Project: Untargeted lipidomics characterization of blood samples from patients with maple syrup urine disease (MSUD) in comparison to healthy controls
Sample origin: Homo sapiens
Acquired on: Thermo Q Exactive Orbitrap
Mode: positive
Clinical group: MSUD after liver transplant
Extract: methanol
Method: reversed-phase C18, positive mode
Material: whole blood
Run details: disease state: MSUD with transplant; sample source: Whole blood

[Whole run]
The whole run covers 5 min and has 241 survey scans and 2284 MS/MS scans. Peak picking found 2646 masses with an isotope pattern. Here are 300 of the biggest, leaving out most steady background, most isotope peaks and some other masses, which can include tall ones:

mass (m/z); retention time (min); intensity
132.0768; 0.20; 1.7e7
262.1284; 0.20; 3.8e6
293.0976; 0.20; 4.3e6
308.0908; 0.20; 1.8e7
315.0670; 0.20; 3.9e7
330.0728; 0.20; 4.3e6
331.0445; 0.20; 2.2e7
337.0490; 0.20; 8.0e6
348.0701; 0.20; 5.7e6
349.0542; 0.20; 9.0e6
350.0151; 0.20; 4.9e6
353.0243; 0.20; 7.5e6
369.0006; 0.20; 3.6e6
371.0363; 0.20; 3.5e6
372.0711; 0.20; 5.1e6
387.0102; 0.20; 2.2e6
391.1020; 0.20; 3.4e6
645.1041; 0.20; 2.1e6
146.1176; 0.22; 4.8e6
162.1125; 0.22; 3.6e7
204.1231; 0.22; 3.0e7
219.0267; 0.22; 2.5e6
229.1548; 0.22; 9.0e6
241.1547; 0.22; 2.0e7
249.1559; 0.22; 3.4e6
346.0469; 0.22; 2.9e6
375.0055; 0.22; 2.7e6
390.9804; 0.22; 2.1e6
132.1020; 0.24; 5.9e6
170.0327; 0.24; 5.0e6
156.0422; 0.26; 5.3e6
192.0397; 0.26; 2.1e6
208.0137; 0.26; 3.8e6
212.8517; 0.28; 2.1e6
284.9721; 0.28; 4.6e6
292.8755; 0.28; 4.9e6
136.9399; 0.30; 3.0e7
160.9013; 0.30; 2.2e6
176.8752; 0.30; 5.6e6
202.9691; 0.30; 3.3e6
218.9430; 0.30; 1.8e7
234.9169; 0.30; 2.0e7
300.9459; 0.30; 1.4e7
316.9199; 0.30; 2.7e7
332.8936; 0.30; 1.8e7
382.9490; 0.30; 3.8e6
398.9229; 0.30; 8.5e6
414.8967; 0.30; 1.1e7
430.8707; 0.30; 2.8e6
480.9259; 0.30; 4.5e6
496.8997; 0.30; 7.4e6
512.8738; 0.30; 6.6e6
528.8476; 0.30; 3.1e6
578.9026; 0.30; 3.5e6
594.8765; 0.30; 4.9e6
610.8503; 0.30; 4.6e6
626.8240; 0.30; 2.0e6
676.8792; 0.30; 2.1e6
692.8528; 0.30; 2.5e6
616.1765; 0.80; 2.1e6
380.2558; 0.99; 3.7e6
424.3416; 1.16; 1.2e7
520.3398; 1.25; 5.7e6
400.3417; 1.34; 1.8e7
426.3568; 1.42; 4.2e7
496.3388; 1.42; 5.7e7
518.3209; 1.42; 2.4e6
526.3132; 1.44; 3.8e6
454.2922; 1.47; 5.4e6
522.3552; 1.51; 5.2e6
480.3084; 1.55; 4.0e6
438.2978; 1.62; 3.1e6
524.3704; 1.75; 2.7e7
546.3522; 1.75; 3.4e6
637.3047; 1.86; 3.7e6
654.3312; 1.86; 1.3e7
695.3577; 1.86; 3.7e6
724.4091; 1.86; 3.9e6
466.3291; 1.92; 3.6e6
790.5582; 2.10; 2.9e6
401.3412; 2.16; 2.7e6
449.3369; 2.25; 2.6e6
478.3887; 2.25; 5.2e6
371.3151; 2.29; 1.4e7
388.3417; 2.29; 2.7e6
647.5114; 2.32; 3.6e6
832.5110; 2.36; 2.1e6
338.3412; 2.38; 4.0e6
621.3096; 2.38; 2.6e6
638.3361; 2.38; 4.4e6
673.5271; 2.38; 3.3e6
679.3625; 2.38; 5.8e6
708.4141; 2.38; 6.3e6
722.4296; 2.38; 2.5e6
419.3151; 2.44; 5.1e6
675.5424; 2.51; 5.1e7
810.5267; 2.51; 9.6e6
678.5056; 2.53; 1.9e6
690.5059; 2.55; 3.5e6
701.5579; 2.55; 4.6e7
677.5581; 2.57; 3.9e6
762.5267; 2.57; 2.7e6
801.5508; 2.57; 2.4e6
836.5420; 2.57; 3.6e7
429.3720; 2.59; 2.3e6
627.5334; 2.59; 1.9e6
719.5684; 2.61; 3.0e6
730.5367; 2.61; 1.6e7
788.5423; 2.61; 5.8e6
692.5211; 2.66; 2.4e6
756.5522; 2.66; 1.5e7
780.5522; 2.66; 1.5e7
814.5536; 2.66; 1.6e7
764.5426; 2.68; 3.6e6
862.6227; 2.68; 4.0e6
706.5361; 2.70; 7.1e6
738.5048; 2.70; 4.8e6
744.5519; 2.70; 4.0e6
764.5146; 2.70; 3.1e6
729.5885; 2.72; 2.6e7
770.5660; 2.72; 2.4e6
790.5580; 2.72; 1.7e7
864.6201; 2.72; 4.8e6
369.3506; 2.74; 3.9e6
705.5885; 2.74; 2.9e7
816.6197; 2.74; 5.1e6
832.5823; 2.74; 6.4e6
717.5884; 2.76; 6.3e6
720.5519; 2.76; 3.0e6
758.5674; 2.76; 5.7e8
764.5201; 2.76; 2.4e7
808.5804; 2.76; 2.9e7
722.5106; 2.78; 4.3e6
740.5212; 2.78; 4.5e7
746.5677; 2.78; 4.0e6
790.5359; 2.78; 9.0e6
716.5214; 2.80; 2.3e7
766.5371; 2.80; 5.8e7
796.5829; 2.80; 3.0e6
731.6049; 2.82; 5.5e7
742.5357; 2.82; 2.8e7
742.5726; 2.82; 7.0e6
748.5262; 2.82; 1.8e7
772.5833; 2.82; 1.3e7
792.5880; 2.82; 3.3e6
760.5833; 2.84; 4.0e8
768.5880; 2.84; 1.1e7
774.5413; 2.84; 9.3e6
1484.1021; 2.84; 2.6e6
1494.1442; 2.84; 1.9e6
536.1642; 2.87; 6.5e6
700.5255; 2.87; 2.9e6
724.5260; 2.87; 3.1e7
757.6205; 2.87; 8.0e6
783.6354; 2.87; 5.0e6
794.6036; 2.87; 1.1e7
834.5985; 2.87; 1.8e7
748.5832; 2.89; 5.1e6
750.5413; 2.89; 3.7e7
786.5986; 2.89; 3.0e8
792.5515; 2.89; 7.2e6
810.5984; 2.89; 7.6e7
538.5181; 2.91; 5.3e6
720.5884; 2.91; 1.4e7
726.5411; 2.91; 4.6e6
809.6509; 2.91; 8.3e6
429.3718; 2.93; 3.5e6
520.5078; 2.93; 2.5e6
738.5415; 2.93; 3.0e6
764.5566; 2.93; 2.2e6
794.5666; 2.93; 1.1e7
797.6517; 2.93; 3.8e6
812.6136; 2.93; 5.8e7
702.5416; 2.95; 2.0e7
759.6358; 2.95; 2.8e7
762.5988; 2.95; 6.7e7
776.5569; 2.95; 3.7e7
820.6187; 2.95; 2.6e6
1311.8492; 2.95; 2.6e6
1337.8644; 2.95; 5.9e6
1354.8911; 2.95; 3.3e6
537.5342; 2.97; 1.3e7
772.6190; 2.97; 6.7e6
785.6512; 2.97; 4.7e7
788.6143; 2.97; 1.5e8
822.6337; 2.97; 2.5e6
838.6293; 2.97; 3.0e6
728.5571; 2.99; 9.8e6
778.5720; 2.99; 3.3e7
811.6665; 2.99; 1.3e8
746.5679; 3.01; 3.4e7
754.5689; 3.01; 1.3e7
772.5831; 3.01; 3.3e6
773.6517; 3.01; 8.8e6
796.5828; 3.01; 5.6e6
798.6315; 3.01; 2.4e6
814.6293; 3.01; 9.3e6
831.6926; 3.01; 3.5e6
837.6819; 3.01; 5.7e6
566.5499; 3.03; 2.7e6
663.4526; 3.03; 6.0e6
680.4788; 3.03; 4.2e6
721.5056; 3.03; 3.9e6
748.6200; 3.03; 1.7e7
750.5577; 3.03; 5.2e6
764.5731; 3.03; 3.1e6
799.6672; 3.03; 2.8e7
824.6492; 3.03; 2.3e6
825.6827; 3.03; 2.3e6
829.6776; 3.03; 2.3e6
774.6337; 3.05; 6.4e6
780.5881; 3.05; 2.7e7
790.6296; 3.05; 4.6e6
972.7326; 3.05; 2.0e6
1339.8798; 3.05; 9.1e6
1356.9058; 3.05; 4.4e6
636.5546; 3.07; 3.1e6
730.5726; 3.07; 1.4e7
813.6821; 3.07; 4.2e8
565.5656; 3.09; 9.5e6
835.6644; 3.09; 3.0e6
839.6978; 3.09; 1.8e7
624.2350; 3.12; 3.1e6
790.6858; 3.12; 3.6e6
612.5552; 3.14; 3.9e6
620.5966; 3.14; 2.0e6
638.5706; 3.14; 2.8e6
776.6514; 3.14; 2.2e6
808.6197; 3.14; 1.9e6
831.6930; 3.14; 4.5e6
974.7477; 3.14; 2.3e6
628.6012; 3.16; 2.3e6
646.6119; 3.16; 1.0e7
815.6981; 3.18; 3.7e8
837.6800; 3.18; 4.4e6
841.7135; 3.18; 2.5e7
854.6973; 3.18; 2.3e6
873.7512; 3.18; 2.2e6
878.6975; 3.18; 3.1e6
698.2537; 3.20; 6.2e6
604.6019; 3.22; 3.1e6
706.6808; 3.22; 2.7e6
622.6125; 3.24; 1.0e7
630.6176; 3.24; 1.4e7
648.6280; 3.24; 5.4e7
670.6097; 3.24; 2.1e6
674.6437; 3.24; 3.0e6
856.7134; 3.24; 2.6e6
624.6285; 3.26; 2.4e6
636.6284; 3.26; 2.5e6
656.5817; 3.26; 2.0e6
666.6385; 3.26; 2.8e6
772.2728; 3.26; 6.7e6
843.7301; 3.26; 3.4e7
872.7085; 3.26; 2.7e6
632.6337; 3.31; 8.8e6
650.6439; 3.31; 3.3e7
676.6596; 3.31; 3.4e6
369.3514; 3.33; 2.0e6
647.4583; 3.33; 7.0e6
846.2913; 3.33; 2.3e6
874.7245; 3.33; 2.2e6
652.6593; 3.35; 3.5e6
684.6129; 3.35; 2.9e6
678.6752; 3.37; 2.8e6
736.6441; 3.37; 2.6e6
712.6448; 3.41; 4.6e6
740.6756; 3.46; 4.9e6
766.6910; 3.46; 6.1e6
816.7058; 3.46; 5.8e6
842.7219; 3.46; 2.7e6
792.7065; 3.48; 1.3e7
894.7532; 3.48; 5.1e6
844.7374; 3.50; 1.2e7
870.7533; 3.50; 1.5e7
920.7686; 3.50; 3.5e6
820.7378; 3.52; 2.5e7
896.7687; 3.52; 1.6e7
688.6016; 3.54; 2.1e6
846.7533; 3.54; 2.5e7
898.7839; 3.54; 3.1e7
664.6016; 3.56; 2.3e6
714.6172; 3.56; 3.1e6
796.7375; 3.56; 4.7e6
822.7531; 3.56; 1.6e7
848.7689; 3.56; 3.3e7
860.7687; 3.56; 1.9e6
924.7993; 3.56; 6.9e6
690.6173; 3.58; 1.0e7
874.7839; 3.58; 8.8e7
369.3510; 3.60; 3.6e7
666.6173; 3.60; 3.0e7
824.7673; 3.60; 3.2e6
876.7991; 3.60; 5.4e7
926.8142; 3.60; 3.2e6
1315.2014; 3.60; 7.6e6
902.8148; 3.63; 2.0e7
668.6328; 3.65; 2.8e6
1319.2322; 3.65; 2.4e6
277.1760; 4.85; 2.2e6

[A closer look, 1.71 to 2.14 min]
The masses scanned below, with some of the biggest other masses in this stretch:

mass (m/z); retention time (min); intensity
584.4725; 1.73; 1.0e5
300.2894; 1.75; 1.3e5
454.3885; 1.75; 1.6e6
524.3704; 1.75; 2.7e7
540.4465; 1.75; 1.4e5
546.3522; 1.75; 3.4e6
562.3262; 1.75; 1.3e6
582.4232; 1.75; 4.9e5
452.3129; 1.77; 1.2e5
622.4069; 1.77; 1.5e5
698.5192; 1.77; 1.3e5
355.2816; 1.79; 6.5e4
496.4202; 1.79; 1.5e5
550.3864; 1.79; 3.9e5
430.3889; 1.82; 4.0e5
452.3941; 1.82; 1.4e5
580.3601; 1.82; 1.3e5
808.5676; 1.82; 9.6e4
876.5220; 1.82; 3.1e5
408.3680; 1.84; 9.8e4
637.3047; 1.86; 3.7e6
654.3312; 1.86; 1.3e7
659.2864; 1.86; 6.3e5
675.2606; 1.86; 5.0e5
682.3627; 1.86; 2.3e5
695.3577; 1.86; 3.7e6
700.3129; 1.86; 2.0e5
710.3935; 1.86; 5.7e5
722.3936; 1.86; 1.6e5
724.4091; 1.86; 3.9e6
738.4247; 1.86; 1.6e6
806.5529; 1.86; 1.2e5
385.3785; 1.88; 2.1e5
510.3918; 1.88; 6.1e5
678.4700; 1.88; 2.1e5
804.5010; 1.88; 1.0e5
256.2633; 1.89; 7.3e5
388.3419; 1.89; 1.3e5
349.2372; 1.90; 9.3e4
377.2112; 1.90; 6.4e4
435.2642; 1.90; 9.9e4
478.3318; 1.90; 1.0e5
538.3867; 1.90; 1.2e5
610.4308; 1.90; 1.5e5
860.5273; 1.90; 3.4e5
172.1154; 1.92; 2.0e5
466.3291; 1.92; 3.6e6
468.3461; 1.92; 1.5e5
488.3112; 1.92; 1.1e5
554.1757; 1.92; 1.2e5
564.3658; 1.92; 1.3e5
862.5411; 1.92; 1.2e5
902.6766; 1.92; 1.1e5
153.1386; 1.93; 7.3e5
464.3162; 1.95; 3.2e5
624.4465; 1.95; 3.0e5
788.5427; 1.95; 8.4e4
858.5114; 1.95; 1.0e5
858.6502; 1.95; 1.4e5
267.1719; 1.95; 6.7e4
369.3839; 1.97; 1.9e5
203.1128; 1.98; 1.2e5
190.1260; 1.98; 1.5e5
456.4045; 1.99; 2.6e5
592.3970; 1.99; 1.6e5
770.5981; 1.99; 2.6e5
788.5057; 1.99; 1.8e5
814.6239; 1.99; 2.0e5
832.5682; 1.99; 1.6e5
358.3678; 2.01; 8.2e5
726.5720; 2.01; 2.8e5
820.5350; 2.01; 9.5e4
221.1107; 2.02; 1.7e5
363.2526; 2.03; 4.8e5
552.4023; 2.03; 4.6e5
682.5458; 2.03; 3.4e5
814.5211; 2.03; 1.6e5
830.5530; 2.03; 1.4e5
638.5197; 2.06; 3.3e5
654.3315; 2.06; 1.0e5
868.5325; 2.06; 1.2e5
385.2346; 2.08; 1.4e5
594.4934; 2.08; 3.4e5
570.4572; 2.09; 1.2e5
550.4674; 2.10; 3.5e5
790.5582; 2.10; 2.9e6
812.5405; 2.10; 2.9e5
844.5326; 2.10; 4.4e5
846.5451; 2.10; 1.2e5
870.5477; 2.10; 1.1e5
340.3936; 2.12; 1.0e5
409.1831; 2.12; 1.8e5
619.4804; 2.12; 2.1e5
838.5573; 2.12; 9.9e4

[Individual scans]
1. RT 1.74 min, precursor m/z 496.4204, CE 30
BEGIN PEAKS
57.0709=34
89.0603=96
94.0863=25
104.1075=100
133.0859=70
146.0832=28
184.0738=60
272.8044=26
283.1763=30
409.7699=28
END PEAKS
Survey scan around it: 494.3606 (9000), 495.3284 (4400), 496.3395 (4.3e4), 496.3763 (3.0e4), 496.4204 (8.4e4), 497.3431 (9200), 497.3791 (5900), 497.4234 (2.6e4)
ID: Formula: undetermined. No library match.

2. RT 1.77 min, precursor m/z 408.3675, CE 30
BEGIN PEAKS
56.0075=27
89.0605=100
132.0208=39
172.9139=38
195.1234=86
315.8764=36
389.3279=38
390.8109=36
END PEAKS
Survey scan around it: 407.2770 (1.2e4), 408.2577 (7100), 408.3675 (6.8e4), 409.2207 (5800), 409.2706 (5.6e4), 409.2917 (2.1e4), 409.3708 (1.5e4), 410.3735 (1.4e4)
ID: Tentative composition C22H50NO5+. A better scan would help confirm this.

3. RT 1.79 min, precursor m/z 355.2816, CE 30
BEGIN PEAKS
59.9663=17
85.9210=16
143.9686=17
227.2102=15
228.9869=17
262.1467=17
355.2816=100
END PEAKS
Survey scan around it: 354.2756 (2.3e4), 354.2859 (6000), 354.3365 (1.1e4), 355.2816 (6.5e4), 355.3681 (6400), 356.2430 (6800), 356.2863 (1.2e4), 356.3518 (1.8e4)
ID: The ion is C19H40NaO4+. This ion alone may not settle the call.

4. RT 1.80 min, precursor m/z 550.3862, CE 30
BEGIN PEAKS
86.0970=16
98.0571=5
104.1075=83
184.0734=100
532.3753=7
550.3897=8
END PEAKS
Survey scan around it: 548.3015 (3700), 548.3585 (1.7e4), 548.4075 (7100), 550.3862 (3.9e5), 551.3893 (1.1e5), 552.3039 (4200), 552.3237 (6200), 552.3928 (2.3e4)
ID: Fragments: 184.0734 C5H15NO4P+, 104.1075 C5H14NO+, 86.0970 C5H12N+. LPC 20:1, C28H56NO7P, [M+H]+; lysophosphatidylcholine by its class-specific fragments.

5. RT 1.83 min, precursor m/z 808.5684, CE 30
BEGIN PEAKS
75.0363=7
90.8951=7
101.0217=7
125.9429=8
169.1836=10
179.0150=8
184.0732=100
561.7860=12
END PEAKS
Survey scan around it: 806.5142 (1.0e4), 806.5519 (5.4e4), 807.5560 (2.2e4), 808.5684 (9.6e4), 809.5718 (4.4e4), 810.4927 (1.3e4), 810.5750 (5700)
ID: Tentative composition C42H83NO11P+. Likely class: Glycerophospholipids.

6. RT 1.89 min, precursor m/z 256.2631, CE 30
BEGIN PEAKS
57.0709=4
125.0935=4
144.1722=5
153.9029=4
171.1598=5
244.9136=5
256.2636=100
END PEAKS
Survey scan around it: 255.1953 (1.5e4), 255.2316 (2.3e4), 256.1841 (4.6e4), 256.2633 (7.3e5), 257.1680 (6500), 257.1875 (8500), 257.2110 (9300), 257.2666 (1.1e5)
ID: The ion is C16H34NO+. A better scan would help confirm this.

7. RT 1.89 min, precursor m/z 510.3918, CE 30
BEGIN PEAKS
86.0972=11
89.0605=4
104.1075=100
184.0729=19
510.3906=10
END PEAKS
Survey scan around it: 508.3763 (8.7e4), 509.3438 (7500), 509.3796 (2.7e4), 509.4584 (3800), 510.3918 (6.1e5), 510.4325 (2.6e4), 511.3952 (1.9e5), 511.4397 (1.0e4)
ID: Likely formula C26H56NO6P ([M+H]+, ion C26H57NO6P+). Likely class: Glycerophospholipids.

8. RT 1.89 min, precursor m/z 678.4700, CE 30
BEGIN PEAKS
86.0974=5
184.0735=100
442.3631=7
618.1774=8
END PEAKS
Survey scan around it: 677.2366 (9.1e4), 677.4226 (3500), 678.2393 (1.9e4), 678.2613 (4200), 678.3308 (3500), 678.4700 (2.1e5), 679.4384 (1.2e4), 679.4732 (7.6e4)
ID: Fragment formulas: 184.0735 C5H15NO4P+, 86.0974 C5H12N+. Tentative composition C35H69NO9P+. Likely class: Glycerophospholipids.

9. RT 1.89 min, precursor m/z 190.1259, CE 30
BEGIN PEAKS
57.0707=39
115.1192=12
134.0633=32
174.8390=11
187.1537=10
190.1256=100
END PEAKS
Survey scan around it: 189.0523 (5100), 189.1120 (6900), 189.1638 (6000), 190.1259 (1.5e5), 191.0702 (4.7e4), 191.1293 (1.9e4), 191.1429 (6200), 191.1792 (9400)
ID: Assigned product ions: 134.0633 C5H12NOS+, 57.0707 C4H9+. The ion is C9H20NOS+.

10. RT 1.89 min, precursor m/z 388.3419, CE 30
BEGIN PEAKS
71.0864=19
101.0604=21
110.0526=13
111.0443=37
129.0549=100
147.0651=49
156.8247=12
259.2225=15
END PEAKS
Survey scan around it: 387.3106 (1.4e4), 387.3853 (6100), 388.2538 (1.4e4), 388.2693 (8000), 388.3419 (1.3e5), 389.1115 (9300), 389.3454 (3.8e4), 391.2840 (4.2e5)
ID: Assigned product ions: 147.0651 C6H11O4+, 129.0549 C6H9O3+. The ion is C22H46NO4+. Likely class: Fatty Acyls.

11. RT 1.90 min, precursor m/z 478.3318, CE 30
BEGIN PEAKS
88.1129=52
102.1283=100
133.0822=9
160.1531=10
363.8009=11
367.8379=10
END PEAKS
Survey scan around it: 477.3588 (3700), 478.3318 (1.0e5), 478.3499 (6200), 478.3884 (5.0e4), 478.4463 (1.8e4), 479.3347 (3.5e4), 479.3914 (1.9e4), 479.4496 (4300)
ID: Tentative composition C31H44NO3+. Possibly formed in the source.

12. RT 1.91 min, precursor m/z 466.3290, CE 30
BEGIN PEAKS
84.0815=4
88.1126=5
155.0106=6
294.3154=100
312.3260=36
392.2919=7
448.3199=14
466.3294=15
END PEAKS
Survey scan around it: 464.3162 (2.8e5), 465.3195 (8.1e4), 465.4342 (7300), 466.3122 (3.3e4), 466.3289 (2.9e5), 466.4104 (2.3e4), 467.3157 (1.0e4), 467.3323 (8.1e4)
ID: Likely formula C23H48NO6P ([M+H]+, ion C23H49NO6P+). Likely class: Glycerophospholipids.

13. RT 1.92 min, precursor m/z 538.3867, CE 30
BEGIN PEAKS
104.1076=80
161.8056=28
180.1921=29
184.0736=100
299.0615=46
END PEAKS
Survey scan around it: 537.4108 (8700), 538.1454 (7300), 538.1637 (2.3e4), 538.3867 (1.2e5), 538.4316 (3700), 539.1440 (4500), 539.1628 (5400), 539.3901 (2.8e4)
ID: Fragments are those of a lysophosphatidylcholine. Mass fits LPC 19:0, C27H56NO7P, as [M+H]+.

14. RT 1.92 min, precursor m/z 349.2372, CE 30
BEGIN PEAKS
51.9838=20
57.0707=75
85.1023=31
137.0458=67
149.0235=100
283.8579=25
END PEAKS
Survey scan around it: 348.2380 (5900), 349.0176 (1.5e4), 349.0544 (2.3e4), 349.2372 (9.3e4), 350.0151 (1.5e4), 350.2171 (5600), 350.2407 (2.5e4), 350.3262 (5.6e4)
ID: [M+H]+ of C21H32O4; a weak lead is 2-O-(8-methylnonyl) 1-O-propyl benzene-1,2-dicarboxylate, CCCOC(=O)c1ccccc1C(=O)OCCCCCCCC(C)C or something close to it. Likely class: Benzene and substituted derivatives.

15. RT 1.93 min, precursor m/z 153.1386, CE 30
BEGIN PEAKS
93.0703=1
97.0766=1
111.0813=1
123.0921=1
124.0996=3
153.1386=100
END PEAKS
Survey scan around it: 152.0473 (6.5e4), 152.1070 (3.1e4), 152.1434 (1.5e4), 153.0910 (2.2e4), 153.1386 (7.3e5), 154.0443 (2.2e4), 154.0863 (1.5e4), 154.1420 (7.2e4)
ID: The ion is C9H17N2+.

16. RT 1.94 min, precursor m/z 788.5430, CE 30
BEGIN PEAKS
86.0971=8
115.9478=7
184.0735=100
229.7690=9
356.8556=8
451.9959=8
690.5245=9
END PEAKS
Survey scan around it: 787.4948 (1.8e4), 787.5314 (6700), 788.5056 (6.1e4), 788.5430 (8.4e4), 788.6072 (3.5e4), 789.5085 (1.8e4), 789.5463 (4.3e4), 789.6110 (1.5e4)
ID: Assigned ions: 690.5245 C41H73NO5P+, 184.0735 C5H15NO4P+, 86.0971 C5H12N+. The ion is C42H79NO10P+.

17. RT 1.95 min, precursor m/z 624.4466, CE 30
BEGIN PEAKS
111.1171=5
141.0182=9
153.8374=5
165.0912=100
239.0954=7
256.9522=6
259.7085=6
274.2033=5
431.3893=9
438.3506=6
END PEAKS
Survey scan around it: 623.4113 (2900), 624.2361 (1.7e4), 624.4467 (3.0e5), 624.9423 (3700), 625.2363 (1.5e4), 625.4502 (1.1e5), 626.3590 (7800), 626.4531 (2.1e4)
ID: Fragment formulas: 431.3893 C29H51O2+, 165.0912 C10H13O2+, 141.0182 C6H5O4+. Likely formula C35H58O8 ([M+NH4]+, ion C35H62NO8+). Likely class: Prenol lipids.
Possible structures for C35H58O8 [M+NH4]+ (probability):
  Cc1c(C)c2c(c(C)c1OC1OC(C(=O)O)C(O)C(O)C1O)CCC(C)(CCCC(C)CCCC(C)CCCC(C)C)O2 (in silico) (0.21)
  none of these (0.79)

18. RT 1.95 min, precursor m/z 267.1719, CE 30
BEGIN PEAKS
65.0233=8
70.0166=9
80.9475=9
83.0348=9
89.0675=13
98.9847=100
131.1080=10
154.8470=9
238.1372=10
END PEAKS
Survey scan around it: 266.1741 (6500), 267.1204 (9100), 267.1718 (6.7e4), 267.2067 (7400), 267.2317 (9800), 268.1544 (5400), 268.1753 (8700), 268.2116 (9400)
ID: The ion is C12H28O4P+.
Possible structures for C12H27O4P [M+H]+ (probability):
  Tributyl phosphate, CCCCOP(=O)(OCCCC)OCCCC (0.27)
  Triisobutyl phosphate, CC(C)COP(=O)(OCC(C)C)OCC(C)C (0.05)
  none of these (0.68)

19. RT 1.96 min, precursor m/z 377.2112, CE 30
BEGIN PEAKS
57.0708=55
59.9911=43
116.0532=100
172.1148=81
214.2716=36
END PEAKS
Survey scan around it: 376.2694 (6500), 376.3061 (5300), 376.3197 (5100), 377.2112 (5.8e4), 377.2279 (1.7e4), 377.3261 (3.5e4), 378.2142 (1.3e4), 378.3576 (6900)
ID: Tentative composition C18H37N2S3+.

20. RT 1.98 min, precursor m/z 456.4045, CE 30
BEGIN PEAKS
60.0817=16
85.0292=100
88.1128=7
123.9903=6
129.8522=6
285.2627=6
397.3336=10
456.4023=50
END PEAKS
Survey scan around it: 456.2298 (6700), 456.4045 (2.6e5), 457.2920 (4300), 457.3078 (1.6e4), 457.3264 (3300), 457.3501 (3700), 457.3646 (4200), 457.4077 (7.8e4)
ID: Level 3: CAR 20:0 | C27H53NO4 | [M+H]+.

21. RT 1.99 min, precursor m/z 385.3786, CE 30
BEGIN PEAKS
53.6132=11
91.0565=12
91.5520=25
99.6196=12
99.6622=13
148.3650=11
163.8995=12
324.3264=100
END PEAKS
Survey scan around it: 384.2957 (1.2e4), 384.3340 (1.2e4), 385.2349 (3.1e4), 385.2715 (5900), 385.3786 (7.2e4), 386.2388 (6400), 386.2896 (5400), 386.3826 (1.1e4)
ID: Tentative composition C23H49N2O2+.
Possible structures for C23H48N2O2 [M+H]+ (probability):
  N,N-dimethyl-3-(octadecanoylamino)propan-1-amine oxide, CCCCCCCCCCCCCCCCCC(=O)NCCC[N+](C)(C)[O-] (0.35)
  none of these (0.65)

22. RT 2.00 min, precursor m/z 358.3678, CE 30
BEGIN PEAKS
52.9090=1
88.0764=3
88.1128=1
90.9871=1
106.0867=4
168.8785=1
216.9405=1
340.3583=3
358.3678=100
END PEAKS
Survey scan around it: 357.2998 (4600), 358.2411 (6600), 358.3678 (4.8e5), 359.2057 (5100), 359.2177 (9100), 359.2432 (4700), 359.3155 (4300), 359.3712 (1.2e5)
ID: The ion is C22H48NO2+.

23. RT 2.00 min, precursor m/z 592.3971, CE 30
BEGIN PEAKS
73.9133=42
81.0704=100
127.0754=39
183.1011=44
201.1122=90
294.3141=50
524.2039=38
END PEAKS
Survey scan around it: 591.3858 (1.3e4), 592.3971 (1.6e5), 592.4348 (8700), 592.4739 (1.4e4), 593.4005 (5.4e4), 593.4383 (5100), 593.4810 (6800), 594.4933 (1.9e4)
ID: Tentative composition C30H59NO8P+. A better scan would help confirm this.

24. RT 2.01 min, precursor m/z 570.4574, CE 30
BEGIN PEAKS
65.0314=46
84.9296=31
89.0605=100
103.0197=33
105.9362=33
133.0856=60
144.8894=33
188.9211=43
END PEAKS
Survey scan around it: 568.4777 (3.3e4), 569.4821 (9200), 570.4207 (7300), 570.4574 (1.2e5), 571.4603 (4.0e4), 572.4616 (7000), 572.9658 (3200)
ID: Tentative composition C29H64NO9+. A better scan would help confirm this. Some main peaks are unassigned, so the spectrum may be mixed.

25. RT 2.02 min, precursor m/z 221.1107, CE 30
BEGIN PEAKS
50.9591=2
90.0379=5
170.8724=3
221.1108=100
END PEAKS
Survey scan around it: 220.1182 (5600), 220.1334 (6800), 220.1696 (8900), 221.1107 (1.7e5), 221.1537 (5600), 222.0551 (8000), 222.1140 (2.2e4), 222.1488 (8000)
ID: [M+H]+ of C12H16N2S, probably Xylazine, Cc1cccc(C)c1NC1=NCCCS1.

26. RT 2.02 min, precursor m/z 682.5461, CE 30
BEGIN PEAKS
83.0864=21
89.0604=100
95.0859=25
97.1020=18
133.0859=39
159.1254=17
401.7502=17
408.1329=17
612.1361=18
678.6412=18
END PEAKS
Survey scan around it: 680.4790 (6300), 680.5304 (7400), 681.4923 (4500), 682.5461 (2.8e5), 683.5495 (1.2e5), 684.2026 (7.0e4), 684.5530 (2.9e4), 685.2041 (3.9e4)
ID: [M+NH4]+ of C36H72O10; a weak lead is CCCCCCCCC=CCCCCCCCCOCCOCCOCCOCCOCCOCCOCCOCCOCCO or something close to it. Likely class: Organooxygen compounds. A better scan would help confirm this.

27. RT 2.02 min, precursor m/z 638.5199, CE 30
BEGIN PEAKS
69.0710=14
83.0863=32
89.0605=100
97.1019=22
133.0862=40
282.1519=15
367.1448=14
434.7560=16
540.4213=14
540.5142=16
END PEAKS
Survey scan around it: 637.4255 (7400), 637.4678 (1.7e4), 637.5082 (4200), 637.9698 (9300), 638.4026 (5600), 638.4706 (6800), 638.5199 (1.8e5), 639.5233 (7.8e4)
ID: Peaks explained: 97.1019 C7H13+, 83.0863 C6H11+, 69.0710 C5H9+. Likely formula C34H68O9 ([M+NH4]+, ion C34H72NO9+).
Possible structures for C34H68O9 [M+NH4]+ (probability):
  CCCCCCCCC=CCCCCCCCCOCCOCCOCCOCCOCCOCCOCCOCCO (0.21)
  none of these (0.79)

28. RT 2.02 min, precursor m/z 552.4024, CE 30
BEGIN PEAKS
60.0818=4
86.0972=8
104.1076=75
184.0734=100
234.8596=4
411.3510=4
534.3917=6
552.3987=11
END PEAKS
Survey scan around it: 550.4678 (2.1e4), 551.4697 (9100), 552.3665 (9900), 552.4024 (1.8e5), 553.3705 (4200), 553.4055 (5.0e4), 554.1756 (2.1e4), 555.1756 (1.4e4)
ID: Peaks explained: 184.0734 C5H15NO4P+, 104.1076 C5H14NO+. LPC 20:0, C28H58NO7P, [M+H]+; lysophosphatidylcholine by its class-specific fragments.

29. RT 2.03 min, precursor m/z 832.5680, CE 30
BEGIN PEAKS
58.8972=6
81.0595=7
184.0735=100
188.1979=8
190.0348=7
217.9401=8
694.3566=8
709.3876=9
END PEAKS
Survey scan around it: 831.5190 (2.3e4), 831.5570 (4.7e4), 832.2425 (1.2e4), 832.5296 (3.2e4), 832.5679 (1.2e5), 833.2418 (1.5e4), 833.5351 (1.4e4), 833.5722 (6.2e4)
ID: Likely formula C44H82NO11P ([M+H]+, ion C44H83NO11P+).

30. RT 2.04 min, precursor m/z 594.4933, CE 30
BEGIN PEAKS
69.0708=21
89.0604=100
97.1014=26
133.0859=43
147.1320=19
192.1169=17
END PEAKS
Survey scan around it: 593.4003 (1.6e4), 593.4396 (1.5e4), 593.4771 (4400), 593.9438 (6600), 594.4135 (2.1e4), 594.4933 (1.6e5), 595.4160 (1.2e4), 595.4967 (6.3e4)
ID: Tentative composition C32H68NO8+.
Possible structures for C32H64O8 [M+NH4]+ (probability):
  CCCCCCCCCCCCCCCOCCOCCOCCOCCOCCOCCC(=O)OC(C)(C)C (0.09)
  CCCCCCCCCCCCCCCCOCCOCCOCCOCCOCCOCC(=O)OC(C)(C)C (0.04)
  none of these (0.87)

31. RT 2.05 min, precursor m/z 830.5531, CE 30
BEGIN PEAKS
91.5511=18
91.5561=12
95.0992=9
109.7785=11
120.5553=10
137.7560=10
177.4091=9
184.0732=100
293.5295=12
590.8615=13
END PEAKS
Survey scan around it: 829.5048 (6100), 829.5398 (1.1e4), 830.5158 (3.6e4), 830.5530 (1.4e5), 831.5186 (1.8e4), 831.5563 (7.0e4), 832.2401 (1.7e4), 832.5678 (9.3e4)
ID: Tentative composition C44H81NO11P+. Likely class: Glycerophospholipids.

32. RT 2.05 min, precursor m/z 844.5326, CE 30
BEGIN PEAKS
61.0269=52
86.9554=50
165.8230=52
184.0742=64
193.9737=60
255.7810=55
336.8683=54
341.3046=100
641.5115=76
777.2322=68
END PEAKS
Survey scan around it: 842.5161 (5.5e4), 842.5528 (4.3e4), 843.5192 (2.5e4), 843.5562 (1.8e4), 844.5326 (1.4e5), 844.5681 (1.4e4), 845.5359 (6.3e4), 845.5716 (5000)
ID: Tentative composition C44H79NO12P+. A better scan would help confirm this. Some main peaks are unassigned, so the spectrum may be mixed.

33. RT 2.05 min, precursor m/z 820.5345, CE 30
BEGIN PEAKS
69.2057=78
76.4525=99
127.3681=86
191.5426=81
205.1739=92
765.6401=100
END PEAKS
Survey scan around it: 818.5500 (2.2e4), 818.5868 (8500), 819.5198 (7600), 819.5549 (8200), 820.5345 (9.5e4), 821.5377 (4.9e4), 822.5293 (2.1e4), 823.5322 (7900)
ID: Tentative composition C42H79NO12P+. A better scan would help confirm this. Some main peaks are unassigned, so the spectrum may be mixed.

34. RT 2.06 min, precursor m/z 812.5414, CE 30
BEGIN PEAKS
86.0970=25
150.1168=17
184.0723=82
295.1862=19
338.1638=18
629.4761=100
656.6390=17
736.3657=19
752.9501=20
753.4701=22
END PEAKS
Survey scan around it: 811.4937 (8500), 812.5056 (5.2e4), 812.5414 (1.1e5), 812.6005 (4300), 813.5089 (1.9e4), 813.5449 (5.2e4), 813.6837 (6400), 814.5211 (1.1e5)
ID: The ion is C42H80NNaO10P+. This ion alone may not settle the call.

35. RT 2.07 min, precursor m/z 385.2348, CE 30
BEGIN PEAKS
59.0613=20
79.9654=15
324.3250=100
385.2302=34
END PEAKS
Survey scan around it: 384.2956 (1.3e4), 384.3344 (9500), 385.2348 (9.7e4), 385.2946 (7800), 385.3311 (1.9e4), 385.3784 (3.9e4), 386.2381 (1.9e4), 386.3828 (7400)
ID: The ion is C22H34NaO4+. This ion alone may not settle the call. Some main peaks are unassigned, so the spectrum may be mixed.

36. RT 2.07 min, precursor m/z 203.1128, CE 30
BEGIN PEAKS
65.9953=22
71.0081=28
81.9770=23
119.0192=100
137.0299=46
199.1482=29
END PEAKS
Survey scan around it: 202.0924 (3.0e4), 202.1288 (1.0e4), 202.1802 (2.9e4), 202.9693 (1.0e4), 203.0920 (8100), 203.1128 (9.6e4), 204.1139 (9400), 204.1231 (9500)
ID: Probably not a sample metabolite as such: magnesium adduct ion, MgC8H19O4+. A better scan would help confirm this.

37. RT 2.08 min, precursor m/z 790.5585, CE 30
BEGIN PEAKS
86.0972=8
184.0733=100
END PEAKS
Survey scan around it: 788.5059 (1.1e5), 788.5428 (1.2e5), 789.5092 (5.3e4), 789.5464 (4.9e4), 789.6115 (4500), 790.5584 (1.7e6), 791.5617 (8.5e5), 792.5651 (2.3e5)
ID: Assigned ions: 184.0733 C5H15NO4P+, 86.0972 C5H12N+. The ion is C42H81NO10P+. Likely class: Glycerophospholipids.

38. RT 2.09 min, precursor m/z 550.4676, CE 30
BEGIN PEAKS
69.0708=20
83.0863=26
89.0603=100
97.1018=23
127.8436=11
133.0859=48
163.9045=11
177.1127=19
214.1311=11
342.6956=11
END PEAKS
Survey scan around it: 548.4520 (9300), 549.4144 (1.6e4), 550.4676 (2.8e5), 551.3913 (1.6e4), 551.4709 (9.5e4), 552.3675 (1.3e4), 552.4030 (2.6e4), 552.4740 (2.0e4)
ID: Assigned product ions: 97.1018 C7H13+, 83.0863 C6H11+, 69.0708 C5H9+. [M+NH4]+ of C30H60O7; a weak lead is CCCCCCCCC=CCCCCCCCCOCCOCCOCCOCCOCCOCCO or something close to it. Likely class: Organooxygen compounds.

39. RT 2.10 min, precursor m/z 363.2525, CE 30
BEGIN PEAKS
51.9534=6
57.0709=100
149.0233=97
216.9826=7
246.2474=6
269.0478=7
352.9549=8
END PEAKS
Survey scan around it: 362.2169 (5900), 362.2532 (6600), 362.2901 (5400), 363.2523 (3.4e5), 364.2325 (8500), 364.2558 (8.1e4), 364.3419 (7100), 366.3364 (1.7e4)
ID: Assigned product ions: 149.0233 C8H5O3+, 57.0709 C4H9+. The ion is C22H35O4+. Likely class: Benzene and substituted derivatives.
Possible structures for C22H34O4 [M+H]+ (probability):
  Diisoheptyl phthalate, CC(C)CCCCOC(=O)c1ccccc1C(=O)OCCCCC(C)C (0.23)
  Diheptyl phthalate, CCCCCCCOC(=O)c1ccccc1C(=O)OCCCCCCC (0.14)
  none of these (0.63)

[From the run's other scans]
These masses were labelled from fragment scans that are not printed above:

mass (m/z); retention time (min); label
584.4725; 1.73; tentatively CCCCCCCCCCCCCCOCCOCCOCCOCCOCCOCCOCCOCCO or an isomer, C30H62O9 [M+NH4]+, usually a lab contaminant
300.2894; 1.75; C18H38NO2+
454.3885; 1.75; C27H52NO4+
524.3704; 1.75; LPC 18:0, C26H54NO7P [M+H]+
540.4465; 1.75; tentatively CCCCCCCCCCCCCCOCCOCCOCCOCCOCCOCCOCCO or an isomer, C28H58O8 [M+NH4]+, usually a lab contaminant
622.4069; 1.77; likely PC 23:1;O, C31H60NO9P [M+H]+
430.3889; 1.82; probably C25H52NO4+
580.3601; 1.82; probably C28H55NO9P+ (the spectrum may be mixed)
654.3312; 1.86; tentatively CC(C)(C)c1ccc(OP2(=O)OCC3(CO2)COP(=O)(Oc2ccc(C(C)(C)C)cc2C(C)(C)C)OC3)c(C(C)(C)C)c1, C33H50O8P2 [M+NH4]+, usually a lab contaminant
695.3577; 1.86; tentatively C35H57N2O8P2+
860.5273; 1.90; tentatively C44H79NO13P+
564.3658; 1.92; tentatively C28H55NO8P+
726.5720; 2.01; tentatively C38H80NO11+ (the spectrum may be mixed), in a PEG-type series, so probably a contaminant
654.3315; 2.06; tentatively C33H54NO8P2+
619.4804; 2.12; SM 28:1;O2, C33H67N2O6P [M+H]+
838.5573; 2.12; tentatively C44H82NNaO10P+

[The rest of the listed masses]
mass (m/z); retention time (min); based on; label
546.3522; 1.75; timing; probably [M+Na]+ of the molecule that gives 524.3704 (LPC 18:0)
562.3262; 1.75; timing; probably [M+K]+ of the molecule that gives 524.3704 (LPC 18:0)
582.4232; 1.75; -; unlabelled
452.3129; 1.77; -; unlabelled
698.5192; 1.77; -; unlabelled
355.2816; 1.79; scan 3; probably C19H40NaO4+
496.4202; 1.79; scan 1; unlabelled
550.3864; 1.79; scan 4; LPC 20:1, C28H56NO7P [M+H]+
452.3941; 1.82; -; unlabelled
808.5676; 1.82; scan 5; tentatively C42H83NO11P+
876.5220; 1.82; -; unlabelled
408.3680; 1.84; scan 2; tentatively C22H50NO5+
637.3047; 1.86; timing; probably [M+H]+ of the molecule that gives 654.3312 (C33H50O8P2), usually a lab contaminant
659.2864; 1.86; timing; probably [M+Na]+ of the molecule that gives 654.3312 (C33H50O8P2), usually a lab contaminant
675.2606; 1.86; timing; probably [M+K]+ of the molecule that gives 654.3312 (C33H50O8P2), usually a lab contaminant
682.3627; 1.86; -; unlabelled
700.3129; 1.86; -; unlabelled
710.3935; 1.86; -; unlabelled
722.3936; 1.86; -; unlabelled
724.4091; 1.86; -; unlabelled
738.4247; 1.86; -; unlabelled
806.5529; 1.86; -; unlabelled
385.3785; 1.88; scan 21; tentatively C23H49N2O2+
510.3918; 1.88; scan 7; probably C26H56NO6P [M+H]+
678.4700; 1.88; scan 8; tentatively C35H69NO9P+
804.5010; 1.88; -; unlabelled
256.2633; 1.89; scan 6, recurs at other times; probably C16H34NO+ (perhaps background, or a peak's tail)
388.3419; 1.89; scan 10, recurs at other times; C22H46NO4+ (perhaps background, or a peak's tail)
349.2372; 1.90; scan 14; tentatively 2-O-(8-methylnonyl) 1-O-propyl benzene-1,2-dicarboxylate or an isomer, C21H32O4 [M+H]+, usually a lab contaminant
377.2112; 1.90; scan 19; tentatively C18H37N2S3+
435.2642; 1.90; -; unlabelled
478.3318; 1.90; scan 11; tentatively C31H44NO3+
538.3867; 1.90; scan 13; LPC 19:0, C27H56NO7P [M+H]+
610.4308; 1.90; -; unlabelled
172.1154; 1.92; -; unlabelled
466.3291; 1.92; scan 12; probably C23H48NO6P [M+H]+
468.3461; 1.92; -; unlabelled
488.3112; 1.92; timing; probably [M+Na]+ of the molecule that gives 466.3291 (C23H48NO6P)
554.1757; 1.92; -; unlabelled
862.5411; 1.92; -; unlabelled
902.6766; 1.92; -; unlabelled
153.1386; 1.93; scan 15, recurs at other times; C9H17N2+ (perhaps background, or a peak's tail)
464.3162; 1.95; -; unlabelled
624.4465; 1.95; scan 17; probably C35H58O8 [M+NH4]+
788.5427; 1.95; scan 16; C42H79NO10P+
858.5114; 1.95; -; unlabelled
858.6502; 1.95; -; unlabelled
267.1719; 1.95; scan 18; C12H28O4P+
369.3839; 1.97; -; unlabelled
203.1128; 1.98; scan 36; probably a magnesium adduct ion
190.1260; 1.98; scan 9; C9H20NOS+
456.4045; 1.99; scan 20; CAR 20:0, C27H53NO4 [M+H]+
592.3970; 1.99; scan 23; tentatively C30H59NO8P+
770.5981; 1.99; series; likely a PEG-type polymer or detergent, one of a series 44.026 Da apart in neutral mass
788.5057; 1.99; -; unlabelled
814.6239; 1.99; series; likely a PEG-type polymer or detergent, one of a series 44.026 Da apart in neutral mass
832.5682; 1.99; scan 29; probably C44H82NO11P [M+H]+
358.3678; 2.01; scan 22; C22H48NO2+
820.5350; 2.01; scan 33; tentatively C42H79NO12P+ (the spectrum may be mixed)
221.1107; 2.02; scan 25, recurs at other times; likely Xylazine, C12H16N2S [M+H]+ (perhaps background, or a peak's tail)
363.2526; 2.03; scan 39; C22H35O4+
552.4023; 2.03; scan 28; LPC 20:0, C28H58NO7P [M+H]+
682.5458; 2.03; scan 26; tentatively CCCCCCCCC=CCCCCCCCCOCCOCCOCCOCCOCCOCCOCCOCCOCCO or an isomer, C36H72O10 [M+NH4]+, usually a lab contaminant
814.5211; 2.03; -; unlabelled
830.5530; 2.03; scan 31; tentatively C44H81NO11P+
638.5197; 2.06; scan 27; probably C34H68O9 [M+NH4]+, in a PEG-type series, so probably a contaminant
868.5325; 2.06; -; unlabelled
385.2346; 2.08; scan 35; probably C22H34NaO4+ (the spectrum may be mixed)
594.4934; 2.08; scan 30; tentatively C32H68NO8+, in a PEG-type series, so probably a contaminant
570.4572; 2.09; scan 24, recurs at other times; tentatively C29H64NO9+ (the spectrum may be mixed) (perhaps background, or a peak's tail)
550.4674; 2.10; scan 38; tentatively CCCCCCCCC=CCCCCCCCCOCCOCCOCCOCCOCCOCCO or an isomer, C30H60O7 [M+NH4]+, usually a lab contaminant
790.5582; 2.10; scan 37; C42H81NO10P+
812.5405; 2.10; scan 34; probably C42H80NNaO10P+
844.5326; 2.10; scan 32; tentatively C44H79NO12P+ (the spectrum may be mixed)
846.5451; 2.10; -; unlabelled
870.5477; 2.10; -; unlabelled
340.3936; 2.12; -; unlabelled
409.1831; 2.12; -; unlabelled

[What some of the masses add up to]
- At 1.75 min, 3 masses probably come from one molecule, LPC 18:0 (C26H54NO7P): 524.3704 [M+H]+, 546.3522 [M+Na]+ and 562.3262 [M+K]+.
- At 1.86 min, 4 masses probably come from one molecule, tentatively CC(C)(C)c1ccc(OP2(=O)OCC3(CO2)COP(=O)(Oc2ccc(C(C)(C)C)cc2C(C)(C)C)OC3)c(C(C)(C)C)c1 (C33H50O8P2), usually a lab contaminant: 654.3312 [M+NH4]+, 637.3047 [M+H]+, 659.2864 [M+Na]+ and 675.2606 [M+K]+.
- At 1.92 min, 2 masses probably come from one molecule, C23H48NO6P: 466.3291 [M+H]+ and 488.3112 [M+Na]+.